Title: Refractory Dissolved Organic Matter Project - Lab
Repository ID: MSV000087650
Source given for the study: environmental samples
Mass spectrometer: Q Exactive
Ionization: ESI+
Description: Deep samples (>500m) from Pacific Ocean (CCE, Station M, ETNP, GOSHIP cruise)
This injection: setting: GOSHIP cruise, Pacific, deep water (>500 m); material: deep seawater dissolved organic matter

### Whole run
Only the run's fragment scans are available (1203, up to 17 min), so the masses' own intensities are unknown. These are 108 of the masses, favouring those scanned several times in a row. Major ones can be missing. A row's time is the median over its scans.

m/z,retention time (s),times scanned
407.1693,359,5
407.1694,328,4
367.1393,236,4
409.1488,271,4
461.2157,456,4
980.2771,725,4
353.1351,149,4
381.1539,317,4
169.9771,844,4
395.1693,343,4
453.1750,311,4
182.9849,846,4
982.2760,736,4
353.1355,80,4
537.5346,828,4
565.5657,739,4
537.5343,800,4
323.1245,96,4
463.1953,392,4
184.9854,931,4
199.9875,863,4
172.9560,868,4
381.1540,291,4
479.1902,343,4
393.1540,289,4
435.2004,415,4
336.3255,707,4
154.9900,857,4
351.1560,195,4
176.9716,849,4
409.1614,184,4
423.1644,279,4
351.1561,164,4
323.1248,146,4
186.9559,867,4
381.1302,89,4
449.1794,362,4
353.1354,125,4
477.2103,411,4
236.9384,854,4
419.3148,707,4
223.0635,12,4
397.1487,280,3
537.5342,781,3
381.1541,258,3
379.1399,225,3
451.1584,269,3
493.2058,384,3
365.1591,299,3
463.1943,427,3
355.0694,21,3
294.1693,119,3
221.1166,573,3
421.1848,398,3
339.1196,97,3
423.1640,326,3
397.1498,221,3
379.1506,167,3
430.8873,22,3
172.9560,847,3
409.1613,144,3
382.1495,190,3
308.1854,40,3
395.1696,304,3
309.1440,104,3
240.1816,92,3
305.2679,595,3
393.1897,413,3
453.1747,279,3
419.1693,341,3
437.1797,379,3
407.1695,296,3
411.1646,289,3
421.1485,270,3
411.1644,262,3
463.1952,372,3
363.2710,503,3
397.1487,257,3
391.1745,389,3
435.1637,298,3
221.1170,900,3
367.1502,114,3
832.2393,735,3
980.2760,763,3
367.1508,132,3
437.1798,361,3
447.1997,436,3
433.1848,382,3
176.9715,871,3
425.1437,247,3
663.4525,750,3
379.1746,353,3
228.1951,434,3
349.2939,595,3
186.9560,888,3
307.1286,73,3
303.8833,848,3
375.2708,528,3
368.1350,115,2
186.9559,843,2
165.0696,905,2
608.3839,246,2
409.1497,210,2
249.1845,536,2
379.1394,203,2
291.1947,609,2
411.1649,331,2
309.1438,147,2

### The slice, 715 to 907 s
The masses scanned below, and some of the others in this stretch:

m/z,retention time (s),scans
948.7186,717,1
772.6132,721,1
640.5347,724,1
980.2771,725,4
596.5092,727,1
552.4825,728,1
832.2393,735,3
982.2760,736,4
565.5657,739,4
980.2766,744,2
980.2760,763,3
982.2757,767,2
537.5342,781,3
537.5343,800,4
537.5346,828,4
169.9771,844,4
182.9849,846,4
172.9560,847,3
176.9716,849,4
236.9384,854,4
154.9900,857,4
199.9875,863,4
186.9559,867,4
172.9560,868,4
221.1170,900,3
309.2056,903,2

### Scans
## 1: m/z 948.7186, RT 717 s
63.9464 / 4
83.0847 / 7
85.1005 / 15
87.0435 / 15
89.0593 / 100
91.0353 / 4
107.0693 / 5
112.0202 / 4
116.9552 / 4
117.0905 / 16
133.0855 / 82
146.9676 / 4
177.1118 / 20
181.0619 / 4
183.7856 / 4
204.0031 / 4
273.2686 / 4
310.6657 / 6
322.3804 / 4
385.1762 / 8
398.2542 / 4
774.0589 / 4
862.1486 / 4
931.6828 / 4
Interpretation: Ion C48H102NO16+, likely [M+NH4]+ of C48H98O16; structure open.
Chance of each structure for C48H98O16 [M+NH4]+:
- CCCCCCCCCCCCCCCCCCOCCOCCOCCOCCOCCOCCOCCOCCOCCOCCOCCOCCOCCOCCOCCO (48%)
- something else (52%)
Peaks:
- 177.1118 C8H17O4+
- 133.0855 C6H13O3+
- 117.0905 C6H13O2+
- 107.0693 C4H11O3+
- 89.0593 C4H9O2+
- 87.0435 C4H7O2+
- 85.1005 C6H13+
- 83.0847 C6H11+

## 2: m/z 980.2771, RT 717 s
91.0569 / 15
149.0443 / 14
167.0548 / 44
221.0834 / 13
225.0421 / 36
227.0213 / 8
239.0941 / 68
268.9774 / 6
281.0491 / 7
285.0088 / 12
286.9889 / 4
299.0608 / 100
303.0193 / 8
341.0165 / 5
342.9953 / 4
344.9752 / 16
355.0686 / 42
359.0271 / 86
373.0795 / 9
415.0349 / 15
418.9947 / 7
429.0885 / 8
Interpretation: Reads as siloxane background ion.

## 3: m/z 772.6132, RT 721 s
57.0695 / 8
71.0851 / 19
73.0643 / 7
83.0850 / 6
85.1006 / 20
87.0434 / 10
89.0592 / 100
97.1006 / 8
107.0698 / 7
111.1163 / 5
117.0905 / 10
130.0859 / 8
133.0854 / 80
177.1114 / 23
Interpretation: Tentatively CCCCCCCCCCCCCCCCCCOCCOCCOCCOCCOCCOCCOCCOCCOCCOCCOCCO or a related isomer (C40H82O12, [M+NH4]+).
Peaks:
- 177.1114 C8H17O4+
- 133.0854 C6H13O3+
- 117.0905 C6H13O2+
- 111.1163 C8H15+
- 107.0698 C4H11O3+
- 97.1006 C7H13+
- 89.0592 C4H9O2+
- 87.0434 C4H7O2+
- 85.1006 C6H13+
- 83.0850 C6H11+
- 73.0643 C4H9O+
- 71.0851 C5H11+
- 57.0695 C4H9+

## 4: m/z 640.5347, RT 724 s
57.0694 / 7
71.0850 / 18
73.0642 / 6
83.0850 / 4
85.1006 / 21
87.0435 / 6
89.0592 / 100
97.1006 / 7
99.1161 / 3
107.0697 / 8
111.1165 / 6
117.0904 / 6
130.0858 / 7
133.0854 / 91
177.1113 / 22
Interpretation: Tentatively CCCCCCCCCCCCCCCCCCOCCOCCOCCOCCOCCOCCOCCOCCO or a related isomer (C34H70O9, [M+NH4]+).
Peaks:
- 117.0904 C6H13O2+
- 111.1165 C8H15+
- 107.0697 C4H11O3+
- 97.1006 C7H13+
- 87.0435 C4H7O2+
- 85.1006 C6H13+
- 83.0850 C6H11+
- 73.0642 C4H9O+
- 71.0850 C5H11+
- 57.0694 C4H9+

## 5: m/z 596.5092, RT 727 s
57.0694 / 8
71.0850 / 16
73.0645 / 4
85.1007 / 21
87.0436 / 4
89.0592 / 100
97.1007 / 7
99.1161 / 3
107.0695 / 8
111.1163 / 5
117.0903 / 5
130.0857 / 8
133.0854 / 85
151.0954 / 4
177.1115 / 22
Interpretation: Ion C32H70NO8+, likely [M+NH4]+ of C32H66O8; structure open.
Chance of each structure for C32H66O8 [M+NH4]+:
- CCCCCCCCCCCCCCCCCCOCCOCCOCCOCCOCCOCCOCCO (49%)
- something else (51%)
Peaks:
- 117.0903 C6H13O2+
- 111.1163 C8H15+
- 107.0695 C4H11O3+
- 97.1007 C7H13+
- 85.1007 C6H13+
- 73.0645 C4H9O+
- 71.0850 C5H11+
- 57.0694 C4H9+

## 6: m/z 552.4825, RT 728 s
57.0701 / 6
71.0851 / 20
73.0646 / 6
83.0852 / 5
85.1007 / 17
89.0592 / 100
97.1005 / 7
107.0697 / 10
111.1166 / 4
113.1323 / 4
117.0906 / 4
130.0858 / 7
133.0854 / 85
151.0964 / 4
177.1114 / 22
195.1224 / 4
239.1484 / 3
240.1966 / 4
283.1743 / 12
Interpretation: Tentatively CCCCCCCCCCCCCCCCCCOCCOCCOCCOCCOCCOCCO or a related isomer (C30H62O7, [M+NH4]+).
Peaks:
- 283.1743 C12H27O7+
- 151.0964 C6H15O4+
- 107.0697 C4H11O3+
- 97.1005 C7H13+
- 85.1007 C6H13+
- 83.0852 C6H11+
- 73.0646 C4H9O+
- 71.0851 C5H11+
- 57.0701 C4H9+

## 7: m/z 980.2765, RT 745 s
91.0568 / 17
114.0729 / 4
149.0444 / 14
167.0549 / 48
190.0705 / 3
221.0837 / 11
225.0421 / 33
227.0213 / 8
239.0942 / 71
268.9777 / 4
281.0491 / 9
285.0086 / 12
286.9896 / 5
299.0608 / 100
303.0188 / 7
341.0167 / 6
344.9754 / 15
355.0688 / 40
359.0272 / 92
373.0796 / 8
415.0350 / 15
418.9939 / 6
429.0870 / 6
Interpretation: Reads as siloxane background ion.

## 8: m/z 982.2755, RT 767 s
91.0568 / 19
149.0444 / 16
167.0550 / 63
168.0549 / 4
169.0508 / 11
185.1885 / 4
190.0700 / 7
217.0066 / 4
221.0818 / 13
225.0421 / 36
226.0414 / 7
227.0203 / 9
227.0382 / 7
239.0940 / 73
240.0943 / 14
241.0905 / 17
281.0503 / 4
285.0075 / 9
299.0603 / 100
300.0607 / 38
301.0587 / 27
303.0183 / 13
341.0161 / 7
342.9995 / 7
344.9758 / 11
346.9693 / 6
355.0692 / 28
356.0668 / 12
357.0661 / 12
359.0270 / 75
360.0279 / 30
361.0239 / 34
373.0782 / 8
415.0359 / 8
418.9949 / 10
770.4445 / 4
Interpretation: Reads as siloxane background ion.

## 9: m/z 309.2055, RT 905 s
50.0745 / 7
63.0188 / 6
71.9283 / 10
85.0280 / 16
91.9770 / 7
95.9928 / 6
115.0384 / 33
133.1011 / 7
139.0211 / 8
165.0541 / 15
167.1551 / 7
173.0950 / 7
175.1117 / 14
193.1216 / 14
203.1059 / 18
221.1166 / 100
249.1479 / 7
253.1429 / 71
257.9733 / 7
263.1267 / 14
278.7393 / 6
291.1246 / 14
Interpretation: Tentative composition C18H29O4+.
Peaks:
- 253.1429 C14H21O4+ (loss of C4H8)
- 249.1479 C15H21O3+ (loss of C3H8O)
- 221.1166 C13H17O3+ (loss of C5H12O)
- 193.1216 C12H17O2+
- 175.1117 C12H15O+
- 165.0541 C9H9O3+
- 133.1011 C10H13+
- 115.0384 C5H7O3+
- 85.0280 C4H5O2+

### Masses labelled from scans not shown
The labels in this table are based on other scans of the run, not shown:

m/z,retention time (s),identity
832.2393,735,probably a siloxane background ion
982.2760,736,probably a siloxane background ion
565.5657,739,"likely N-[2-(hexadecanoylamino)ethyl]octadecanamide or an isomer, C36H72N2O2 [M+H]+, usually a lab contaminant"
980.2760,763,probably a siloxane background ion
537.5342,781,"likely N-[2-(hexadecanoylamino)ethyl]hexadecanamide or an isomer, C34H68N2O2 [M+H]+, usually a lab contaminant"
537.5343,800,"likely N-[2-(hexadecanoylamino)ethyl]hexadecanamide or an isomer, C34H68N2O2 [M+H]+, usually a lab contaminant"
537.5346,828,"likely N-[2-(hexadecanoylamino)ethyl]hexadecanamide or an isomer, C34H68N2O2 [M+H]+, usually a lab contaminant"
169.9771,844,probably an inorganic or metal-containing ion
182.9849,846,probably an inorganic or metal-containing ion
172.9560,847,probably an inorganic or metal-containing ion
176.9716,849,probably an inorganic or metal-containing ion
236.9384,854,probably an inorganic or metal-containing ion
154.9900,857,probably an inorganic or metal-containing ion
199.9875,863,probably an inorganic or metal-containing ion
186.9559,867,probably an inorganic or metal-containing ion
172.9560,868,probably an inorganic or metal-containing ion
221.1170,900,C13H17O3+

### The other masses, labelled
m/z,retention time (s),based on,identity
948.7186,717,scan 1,probably C48H98O16 [M+NH4]+
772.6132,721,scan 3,"tentatively CCCCCCCCCCCCCCCCCCOCCOCCOCCOCCOCCOCCOCCOCCOCCOCCOCCO or an isomer, C40H82O12 [M+NH4]+, usually a lab contaminant"
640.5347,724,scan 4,"tentatively CCCCCCCCCCCCCCCCCCOCCOCCOCCOCCOCCOCCOCCOCCO or an isomer, C34H70O9 [M+NH4]+, usually a lab contaminant"
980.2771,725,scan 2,probably a siloxane background ion
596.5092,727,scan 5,probably C32H66O8 [M+NH4]+
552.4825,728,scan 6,"tentatively CCCCCCCCCCCCCCCCCCOCCOCCOCCOCCOCCOCCO or an isomer, C30H62O7 [M+NH4]+, usually a lab contaminant"
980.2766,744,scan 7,probably a siloxane background ion
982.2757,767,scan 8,probably a siloxane background ion
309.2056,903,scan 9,tentatively C18H29O4+